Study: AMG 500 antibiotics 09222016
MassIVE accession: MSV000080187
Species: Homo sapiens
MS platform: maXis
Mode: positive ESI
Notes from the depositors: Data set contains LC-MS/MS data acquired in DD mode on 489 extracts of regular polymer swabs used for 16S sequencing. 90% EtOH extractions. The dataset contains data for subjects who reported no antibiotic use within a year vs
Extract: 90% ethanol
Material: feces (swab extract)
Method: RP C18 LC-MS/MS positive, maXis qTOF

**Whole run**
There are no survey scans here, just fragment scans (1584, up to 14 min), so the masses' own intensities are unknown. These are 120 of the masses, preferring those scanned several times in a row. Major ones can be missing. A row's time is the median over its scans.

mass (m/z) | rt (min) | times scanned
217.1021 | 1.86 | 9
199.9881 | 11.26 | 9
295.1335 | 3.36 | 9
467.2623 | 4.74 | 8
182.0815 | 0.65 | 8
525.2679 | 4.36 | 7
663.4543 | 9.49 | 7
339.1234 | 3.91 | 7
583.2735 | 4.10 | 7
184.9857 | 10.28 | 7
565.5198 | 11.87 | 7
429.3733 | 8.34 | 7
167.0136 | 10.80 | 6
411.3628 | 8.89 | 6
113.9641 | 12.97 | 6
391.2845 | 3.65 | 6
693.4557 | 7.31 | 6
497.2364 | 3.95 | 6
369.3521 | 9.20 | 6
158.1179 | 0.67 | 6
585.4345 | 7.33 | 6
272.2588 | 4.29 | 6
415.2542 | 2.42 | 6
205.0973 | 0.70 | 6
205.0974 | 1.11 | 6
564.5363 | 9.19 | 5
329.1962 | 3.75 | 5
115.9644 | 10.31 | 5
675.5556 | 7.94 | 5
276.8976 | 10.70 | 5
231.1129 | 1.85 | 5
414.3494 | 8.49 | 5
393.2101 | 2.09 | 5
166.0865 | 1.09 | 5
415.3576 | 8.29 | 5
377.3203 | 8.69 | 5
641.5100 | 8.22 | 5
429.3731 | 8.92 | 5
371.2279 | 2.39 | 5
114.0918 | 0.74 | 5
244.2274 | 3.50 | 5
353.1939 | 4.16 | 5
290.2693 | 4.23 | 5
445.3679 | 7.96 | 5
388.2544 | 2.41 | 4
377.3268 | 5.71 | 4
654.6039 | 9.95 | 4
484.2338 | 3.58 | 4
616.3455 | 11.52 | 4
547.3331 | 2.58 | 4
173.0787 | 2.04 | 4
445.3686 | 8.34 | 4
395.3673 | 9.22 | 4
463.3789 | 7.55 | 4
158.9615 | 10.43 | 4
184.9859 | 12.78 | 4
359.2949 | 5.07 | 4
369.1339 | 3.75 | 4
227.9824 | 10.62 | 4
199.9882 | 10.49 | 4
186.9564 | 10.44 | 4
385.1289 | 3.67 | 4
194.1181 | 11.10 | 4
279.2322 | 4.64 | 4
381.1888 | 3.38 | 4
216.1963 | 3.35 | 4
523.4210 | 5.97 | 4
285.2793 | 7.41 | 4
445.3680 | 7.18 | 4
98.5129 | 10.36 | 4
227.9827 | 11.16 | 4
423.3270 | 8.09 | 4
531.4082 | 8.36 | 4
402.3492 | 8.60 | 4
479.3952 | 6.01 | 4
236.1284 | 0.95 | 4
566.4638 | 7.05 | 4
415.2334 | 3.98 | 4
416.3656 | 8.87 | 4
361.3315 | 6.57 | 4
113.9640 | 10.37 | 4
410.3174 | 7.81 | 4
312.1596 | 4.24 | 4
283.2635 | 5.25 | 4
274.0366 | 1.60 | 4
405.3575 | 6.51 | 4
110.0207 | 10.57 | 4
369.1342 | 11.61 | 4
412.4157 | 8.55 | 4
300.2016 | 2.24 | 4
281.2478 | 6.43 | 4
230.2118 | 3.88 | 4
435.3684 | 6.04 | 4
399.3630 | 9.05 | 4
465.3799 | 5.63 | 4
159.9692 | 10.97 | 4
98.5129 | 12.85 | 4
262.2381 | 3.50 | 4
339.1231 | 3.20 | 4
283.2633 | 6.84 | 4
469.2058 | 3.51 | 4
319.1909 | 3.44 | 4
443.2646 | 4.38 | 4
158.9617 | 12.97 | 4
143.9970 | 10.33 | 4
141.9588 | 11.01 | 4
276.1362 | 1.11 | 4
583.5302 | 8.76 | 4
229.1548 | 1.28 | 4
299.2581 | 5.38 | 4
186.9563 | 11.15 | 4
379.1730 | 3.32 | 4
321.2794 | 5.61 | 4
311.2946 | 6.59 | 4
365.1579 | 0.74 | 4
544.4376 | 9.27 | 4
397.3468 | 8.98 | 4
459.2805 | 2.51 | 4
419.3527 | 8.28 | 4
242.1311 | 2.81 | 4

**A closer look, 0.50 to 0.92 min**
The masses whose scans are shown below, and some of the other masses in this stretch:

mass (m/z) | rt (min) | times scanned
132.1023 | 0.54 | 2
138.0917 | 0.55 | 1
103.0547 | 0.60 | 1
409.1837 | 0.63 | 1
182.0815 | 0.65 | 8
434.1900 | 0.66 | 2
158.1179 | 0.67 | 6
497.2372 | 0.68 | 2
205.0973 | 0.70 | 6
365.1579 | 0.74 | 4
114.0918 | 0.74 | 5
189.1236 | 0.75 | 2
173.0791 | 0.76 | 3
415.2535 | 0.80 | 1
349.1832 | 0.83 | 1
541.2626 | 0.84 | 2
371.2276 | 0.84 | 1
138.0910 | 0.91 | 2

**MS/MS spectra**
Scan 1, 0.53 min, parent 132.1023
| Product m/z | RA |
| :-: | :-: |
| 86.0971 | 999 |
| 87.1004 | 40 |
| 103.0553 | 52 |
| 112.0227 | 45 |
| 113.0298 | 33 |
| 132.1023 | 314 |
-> C6H14NO2+; most likely C6H13NO2 as [M+H]+. No structure assigned. Confidence 0.89. Class: Carboxylic acids and derivatives. A better scan would help confirm this.
Candidates for C6H13NO2 [M+H]+, with the chance of each: Isoleucine, CCC(C)C(N)C(=O)O, p=0.27; Leucine, CC(C)CC(N)C(=O)O, p=0.03; none of these, p=0.70
Peak formulas, by exact mass: m/z 132.1023 precursor; m/z 86.0971 C5H12N+

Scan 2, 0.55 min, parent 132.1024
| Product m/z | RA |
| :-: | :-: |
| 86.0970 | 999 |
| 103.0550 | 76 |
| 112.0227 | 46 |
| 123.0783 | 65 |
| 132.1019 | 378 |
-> Tentatively Leucine, CC(C)CC(N)C(=O)O or a related isomer (C6H13NO2, [M+H]+). Confidence 0.56. Class: Carboxylic acids and derivatives. A better scan would help confirm this.
Peak formulas, by exact mass: m/z 132.1019 precursor; m/z 86.0970 C5H12N+

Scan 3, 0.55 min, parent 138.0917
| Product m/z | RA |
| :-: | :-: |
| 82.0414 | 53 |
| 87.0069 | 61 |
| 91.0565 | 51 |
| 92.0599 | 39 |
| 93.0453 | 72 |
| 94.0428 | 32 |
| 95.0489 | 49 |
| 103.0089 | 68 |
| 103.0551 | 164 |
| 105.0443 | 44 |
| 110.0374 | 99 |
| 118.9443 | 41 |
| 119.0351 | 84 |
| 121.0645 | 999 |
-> Ion formula C8H12NO+; adduct and structure open. Confidence 0.95.
Peak formulas, by exact mass: m/z 121.0645 C8H9O+; m/z 103.0551 C8H7+; m/z 95.0489 C6H7O+

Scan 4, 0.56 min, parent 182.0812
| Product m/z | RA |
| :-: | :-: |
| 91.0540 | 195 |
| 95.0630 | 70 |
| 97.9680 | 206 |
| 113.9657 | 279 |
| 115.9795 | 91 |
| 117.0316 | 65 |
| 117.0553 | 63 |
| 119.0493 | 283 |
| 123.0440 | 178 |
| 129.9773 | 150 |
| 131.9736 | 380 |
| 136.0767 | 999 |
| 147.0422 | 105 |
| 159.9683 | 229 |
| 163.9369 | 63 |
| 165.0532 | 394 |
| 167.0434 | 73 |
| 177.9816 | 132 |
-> Ion formula C9H12NO3+; adduct and structure open. A better scan would help confirm this.

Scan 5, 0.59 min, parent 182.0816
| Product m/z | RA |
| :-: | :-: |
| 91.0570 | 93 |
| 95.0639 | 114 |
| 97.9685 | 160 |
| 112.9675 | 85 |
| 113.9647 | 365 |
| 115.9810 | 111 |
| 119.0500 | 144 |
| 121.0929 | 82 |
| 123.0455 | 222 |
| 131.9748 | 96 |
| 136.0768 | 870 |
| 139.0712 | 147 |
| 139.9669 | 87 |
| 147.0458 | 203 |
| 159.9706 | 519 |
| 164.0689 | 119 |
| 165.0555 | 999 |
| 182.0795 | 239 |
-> [M+H]+ of C9H11NO3, probably Tyrosine, NC(Cc1ccc(O)cc1)C(=O)O. Confidence 0.88. Class: Carboxylic acids and derivatives.
Candidates for C9H11NO3 [M+H]+, with the chance of each: Tyrosine, NC(Cc1ccc(O)cc1)C(=O)O, p=0.88; none of these, p=0.12
Peak formulas, by exact mass: m/z 182.0795 precursor; m/z 165.0555 C9H9O3+; m/z 136.0768 C8H10NO+ tyrosine immonium; m/z 119.0500 C8H7O+

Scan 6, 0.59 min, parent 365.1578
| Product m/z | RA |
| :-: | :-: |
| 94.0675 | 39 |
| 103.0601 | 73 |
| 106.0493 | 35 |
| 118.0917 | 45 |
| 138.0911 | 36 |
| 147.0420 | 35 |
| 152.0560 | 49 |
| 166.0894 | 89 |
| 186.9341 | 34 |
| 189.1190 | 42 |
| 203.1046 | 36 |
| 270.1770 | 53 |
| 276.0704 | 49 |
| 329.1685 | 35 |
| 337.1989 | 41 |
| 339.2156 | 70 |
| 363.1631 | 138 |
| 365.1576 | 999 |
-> Mass differences fit C6H10O5 to 203.1046. Low-mass fragments fit 138.0911 C8H12NO+.

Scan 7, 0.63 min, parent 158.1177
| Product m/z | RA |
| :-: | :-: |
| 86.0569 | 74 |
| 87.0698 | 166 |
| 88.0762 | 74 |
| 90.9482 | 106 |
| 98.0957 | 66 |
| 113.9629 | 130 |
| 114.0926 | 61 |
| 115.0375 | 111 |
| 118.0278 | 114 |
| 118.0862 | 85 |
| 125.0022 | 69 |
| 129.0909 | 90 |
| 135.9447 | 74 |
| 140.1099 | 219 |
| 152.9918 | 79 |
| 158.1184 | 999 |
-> Ion formula probably C8H16NO2+.

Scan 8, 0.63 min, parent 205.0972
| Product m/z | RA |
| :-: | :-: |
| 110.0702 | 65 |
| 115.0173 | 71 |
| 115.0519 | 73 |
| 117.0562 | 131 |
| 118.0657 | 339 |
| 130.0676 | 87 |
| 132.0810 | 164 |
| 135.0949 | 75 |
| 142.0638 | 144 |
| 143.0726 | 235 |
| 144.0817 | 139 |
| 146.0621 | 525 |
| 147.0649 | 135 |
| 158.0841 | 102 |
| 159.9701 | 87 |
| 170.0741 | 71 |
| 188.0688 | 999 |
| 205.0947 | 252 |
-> Ion formula C11H13N2O2+; adduct and structure open. A better scan would help confirm this.

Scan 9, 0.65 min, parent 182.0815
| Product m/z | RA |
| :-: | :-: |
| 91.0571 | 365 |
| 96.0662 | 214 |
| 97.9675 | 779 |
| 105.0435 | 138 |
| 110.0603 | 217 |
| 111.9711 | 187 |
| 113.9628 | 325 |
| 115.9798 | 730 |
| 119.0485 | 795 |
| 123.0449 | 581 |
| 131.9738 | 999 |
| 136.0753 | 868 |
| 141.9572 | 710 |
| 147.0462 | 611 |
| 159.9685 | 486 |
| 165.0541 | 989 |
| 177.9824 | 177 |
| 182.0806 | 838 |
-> C9H12NO3+; most likely C9H11NO3 as [M+H]+. No structure assigned.

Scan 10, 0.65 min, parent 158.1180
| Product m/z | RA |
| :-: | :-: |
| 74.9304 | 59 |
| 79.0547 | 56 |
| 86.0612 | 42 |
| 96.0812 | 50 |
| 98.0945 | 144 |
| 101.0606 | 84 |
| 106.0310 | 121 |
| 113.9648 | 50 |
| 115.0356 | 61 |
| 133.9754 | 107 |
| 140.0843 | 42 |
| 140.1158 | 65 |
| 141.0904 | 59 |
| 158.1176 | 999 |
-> Ion formula C8H16NO2+; adduct and structure open. A better scan would help confirm this.

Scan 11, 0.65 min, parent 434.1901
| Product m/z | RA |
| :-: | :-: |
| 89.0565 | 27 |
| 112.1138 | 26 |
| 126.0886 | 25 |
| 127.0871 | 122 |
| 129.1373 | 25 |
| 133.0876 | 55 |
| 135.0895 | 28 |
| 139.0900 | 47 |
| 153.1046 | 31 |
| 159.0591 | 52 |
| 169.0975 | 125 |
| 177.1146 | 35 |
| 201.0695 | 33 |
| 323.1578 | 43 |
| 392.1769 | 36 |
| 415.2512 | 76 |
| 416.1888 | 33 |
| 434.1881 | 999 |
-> Tentatively Brexpiprazole, O=c1ccc2ccc(OCCCCN3CCN(c4cccc5sccc45)CC3)cc2[nH]1 (C25H27N3O2S, [M+H]+).

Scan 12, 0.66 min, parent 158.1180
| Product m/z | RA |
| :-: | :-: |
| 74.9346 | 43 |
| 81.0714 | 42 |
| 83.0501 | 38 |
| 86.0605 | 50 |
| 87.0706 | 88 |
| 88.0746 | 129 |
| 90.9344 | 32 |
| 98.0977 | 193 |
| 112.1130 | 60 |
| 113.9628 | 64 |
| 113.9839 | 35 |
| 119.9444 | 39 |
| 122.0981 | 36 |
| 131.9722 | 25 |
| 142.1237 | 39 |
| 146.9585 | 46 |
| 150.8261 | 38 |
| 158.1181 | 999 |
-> Ion formula C8H16NO2+; adduct and structure open. A better scan would help confirm this.

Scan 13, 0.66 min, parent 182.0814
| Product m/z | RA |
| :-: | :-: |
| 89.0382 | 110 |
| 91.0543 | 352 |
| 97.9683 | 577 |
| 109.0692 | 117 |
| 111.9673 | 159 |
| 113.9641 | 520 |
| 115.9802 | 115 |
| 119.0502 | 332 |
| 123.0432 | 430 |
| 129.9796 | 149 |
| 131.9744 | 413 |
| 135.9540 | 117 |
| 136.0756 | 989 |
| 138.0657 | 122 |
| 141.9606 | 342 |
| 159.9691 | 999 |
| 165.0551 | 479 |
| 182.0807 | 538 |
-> Ion formula C9H12NO3+; adduct and structure open. Much of the strong signal is not assigned to this ion.

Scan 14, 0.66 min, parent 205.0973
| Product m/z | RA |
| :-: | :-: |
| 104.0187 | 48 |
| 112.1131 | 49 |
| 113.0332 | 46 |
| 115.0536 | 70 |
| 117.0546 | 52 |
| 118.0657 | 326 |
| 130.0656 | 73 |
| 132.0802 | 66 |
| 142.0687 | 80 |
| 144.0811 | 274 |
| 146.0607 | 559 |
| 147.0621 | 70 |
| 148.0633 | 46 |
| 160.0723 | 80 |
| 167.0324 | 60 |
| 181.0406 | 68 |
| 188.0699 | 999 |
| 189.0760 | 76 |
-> Ion formula C11H13N2O2+; adduct and structure open. Confidence 0.96. Class: Indoles and derivatives. A better scan would help confirm this.
Peak formulas, by exact mass: m/z 146.0607 C9H8NO+; m/z 144.0811 C10H10N+; m/z 132.0802 C9H10N+; m/z 130.0656 C9H8N+; m/z 118.0657 C8H8N+; m/z 115.0536 C9H7+

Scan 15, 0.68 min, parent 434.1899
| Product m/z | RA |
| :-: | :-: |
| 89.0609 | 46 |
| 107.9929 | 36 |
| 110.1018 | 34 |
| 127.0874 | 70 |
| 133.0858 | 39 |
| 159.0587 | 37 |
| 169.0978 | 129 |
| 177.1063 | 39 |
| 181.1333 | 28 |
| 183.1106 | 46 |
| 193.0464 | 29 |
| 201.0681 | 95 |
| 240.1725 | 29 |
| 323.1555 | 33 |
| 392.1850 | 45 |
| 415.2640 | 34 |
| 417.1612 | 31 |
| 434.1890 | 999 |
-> Low-mass fragments fit 169.0978 C8H13N2O2+, 133.0858 C6H13O3+. Often a marker: 133.0858 (polyethylene glycol unit); isomers are possible.

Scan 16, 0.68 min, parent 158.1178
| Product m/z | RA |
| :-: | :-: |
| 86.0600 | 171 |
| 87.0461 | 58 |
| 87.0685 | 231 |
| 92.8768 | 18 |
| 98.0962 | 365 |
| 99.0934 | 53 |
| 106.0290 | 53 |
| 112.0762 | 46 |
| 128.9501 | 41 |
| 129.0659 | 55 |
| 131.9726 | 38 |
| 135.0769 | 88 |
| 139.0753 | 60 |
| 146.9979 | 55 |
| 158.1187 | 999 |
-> Ion formula C8H16NO2+; adduct and structure open. Confidence 0.94.
Peak formulas, by exact mass: m/z 158.1187 precursor; m/z 112.0762 C6H10NO+; m/z 98.0962 C6H12N+; m/z 86.0600 C4H8NO+

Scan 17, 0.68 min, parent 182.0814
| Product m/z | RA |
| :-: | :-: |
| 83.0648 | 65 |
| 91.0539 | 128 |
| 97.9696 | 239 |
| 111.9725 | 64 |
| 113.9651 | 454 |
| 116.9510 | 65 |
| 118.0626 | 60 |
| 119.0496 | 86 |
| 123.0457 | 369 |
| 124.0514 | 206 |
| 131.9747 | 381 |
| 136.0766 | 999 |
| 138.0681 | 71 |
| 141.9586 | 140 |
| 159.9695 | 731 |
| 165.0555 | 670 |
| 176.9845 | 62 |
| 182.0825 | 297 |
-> [M+H]+ of C9H11NO3, probably Tyrosine, NC(Cc1ccc(O)cc1)C(=O)O.

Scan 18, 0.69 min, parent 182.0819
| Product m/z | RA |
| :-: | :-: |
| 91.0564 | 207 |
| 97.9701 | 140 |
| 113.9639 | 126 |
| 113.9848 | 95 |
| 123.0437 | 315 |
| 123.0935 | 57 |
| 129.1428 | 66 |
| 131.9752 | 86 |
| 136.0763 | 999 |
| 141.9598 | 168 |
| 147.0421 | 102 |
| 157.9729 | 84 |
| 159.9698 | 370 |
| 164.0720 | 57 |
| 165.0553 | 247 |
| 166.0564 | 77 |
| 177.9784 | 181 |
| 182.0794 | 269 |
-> [M+H]+ of C9H11NO3, probably Tyrosine, NC(Cc1ccc(O)cc1)C(=O)O. Confidence 0.90. Class: Carboxylic acids and derivatives.
Candidates for C9H11NO3 [M+H]+, with the chance of each: Tyrosine, NC(Cc1ccc(O)cc1)C(=O)O, p=0.90; none of these, p=0.10
Peak formulas, by exact mass: m/z 182.0794 precursor; m/z 165.0553 C9H9O3+; m/z 136.0763 C8H10NO+ tyrosine immonium; m/z 123.0437 C7H7O2+

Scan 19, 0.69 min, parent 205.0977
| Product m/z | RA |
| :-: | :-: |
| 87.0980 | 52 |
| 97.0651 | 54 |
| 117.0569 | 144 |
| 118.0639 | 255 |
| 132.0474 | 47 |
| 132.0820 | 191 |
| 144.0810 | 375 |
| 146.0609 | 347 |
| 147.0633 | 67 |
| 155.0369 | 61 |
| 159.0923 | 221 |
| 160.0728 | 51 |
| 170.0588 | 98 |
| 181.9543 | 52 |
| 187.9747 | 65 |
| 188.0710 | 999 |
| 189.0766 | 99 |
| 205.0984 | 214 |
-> [M+H]+ of C11H12N2O2, probably Tryptophan, NC(Cc1c[nH]c2ccccc12)C(=O)O. Confidence 0.87. Class: Indoles and derivatives. A better scan would help confirm this.
Candidates for C11H12N2O2 [M+H]+, with the chance of each: Tryptophan, NC(Cc1c[nH]c2ccccc12)C(=O)O, p=0.87; none of these, p=0.13
Peak formulas, by exact mass: m/z 205.0984 precursor; m/z 188.0710 C11H10NO2+; m/z 159.0923 C10H11N2+ tryptophan immonium; m/z 146.0609 C9H8NO+; m/z 144.0810 C10H10N+; m/z 132.0820 C9H10N+ (piece *Cc1c[nH]c2ccccc12); m/z 117.0569 C8H7N+•; m/z 97.0651 C6H9O+

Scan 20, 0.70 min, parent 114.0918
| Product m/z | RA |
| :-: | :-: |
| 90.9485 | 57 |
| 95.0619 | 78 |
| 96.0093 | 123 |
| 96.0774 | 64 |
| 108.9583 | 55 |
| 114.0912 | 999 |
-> Ion formula probably C6H12NO+. A better scan would help confirm this.

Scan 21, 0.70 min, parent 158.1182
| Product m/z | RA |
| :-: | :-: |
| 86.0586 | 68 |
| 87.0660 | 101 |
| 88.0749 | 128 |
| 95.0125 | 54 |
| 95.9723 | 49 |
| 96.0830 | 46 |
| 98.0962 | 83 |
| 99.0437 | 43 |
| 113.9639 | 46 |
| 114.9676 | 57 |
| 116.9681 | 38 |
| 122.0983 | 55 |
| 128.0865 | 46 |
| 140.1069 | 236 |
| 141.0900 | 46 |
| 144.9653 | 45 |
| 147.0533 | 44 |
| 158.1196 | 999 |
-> Mass differences fit H2O to 140.1069, 2 H2O to 122.0983, C3H9N to 99.0437, C2H4O2 to 98.0962. Low-mass fragments fit 140.1069 C8H14NO+, 98.0962 C6H12N+.

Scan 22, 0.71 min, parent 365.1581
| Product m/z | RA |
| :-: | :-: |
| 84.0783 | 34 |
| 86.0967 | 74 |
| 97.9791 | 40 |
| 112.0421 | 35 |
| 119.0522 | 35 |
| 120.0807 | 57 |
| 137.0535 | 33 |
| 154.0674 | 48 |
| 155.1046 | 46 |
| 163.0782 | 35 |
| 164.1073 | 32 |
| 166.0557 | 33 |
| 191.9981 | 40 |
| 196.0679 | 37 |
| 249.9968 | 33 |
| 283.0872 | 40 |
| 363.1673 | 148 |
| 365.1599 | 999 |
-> Low-mass fragments fit 164.1073 C10H14NO+, 120.0807 C8H10N+, 86.0967 C5H12N+. Often a marker: 120.0807 (phenylalanine immonium), 86.0967 (leucine or isoleucine immonium); isomers are possible.

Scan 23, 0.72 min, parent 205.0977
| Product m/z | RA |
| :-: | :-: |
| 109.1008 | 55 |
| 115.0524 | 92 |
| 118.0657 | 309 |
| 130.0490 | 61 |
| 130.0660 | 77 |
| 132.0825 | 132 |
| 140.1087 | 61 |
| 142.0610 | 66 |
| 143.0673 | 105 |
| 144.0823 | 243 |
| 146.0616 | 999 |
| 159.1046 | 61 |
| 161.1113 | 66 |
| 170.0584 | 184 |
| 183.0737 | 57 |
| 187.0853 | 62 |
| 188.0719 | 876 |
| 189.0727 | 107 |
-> Ion formula C11H13N2O2+; adduct and structure open. A better scan would help confirm this. Much of the strong signal is not assigned to this ion.

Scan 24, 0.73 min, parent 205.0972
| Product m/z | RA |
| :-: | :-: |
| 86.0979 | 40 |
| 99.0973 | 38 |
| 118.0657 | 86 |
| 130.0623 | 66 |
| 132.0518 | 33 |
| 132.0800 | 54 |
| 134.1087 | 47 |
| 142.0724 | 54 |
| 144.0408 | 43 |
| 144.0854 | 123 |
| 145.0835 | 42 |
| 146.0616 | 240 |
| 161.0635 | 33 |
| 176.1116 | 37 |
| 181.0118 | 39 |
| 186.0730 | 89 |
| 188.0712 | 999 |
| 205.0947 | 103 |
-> [M+H]+ of C11H12N2O2, probably Tryptophan, NC(Cc1c[nH]c2ccccc12)C(=O)O. Confidence 0.79. Class: Indoles and derivatives. A better scan would help confirm this.
Candidates for C11H12N2O2 [M+H]+, with the chance of each: Tryptophan, NC(Cc1c[nH]c2ccccc12)C(=O)O, p=0.79; none of these, p=0.21
Peak formulas, by exact mass: m/z 188.0712 C11H10NO2+; m/z 118.0657 C8H8N+ (piece *c1c[nH]c2ccccc12)

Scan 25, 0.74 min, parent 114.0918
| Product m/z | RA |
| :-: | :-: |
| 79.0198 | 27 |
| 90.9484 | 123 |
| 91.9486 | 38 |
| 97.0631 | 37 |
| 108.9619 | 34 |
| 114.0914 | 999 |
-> Ion formula C6H12NO+; adduct and structure open. A better scan would help confirm this.

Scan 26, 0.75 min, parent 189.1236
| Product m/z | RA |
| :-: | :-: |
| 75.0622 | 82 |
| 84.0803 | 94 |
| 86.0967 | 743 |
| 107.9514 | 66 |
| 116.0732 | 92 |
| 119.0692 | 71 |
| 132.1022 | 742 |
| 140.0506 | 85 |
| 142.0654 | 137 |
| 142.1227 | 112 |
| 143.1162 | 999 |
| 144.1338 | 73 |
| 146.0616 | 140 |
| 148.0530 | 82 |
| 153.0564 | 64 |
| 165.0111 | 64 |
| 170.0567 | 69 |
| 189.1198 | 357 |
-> C8H17N2O3+; most likely C8H16N2O3 as [M+H]+. No structure assigned. Confidence 0.99. Class: Carboxylic acids and derivatives.
Candidates for C8H16N2O3 [M+H]+, with the chance of each: Gly-Leu, CC(C)CC(NC(=O)CN)C(=O)O, p=0.36; Gly-Ile, CCC(C)C(NC(=O)CN)C(=O)O, p=0.19; 3-methyl-2-(methylcarbamoylamino)pentanoic acid, CCC(C)C(NC(=O)NC)C(=O)O, p=0.06; none of these, p=0.39
Peak formulas, by exact mass: m/z 132.1022 C6H14NO2+; m/z 86.0967 C5H12N+; m/z 84.0803 C5H10N+

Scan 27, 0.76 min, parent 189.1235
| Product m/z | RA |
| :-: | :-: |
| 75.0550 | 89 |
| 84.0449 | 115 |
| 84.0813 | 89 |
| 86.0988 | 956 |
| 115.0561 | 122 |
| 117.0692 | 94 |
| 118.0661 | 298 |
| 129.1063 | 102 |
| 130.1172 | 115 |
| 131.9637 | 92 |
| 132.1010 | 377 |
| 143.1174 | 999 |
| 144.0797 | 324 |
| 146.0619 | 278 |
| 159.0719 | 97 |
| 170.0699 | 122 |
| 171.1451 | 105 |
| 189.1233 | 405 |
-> C8H17N2O3+; most likely C8H16N2O3 as [M+H]+. No structure assigned.

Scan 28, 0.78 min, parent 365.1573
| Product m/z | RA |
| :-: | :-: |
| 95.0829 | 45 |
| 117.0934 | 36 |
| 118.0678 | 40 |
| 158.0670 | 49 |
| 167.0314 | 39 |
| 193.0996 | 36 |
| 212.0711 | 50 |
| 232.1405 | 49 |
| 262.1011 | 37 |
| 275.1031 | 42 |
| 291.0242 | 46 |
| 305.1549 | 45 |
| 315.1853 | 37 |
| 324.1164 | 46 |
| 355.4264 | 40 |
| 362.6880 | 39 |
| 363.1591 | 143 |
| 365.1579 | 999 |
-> Unassigned.

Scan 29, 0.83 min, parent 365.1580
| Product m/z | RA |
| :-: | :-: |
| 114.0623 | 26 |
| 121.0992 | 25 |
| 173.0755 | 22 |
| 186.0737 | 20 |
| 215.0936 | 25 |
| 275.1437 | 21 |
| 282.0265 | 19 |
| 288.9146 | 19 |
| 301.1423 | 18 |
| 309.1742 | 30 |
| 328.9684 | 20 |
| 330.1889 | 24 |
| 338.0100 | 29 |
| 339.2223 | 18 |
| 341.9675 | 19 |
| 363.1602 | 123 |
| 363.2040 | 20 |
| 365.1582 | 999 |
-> Mass differences fit CH2O2 + H2O to 301.1423.

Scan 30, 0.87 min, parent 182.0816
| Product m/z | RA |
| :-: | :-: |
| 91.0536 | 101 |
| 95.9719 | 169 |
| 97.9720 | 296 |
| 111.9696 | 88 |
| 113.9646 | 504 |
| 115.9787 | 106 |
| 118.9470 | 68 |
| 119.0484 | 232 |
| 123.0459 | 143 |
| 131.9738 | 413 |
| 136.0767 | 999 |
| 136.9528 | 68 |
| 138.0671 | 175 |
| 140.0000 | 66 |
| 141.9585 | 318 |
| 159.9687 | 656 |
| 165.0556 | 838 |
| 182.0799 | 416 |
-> [M+H]+ of C9H11NO3, probably Tyrosine, NC(Cc1ccc(O)cc1)C(=O)O.

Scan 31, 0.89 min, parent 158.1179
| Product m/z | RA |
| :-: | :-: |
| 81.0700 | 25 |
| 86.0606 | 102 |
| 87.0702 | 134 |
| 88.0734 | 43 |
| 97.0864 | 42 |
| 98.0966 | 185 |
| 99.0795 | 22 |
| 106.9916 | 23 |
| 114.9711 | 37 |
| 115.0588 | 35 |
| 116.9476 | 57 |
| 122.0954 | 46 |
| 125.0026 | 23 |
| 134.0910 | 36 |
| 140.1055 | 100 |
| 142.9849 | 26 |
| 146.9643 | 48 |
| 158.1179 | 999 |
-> Ion formula C8H16NO2+; adduct and structure open. A better scan would help confirm this.

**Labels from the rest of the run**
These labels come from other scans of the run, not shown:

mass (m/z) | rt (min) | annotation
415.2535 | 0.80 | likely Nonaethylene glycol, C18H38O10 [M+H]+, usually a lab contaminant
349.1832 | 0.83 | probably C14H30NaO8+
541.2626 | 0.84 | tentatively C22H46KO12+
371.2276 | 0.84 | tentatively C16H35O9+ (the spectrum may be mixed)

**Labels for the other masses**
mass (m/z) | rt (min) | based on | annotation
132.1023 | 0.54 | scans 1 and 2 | tentatively Leucine or an isomer, C6H13NO2 [M+H]+
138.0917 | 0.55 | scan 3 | C8H12NO+
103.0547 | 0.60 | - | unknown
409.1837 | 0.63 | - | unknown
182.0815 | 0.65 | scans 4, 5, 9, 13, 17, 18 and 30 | likely Tyrosine, C9H11NO3 [M+H]+
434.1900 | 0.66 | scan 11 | tentatively Brexpiprazole, C25H27N3O2S [M+H]+
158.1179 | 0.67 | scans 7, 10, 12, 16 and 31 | tentatively C8H16NO2+
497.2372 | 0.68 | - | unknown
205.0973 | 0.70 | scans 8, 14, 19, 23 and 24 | likely Tryptophan, C11H12N2O2 [M+H]+
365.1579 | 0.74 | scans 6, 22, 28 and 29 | unknown
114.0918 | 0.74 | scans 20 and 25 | tentatively C6H12NO+
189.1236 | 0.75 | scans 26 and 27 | probably C8H16N2O3 [M+H]+
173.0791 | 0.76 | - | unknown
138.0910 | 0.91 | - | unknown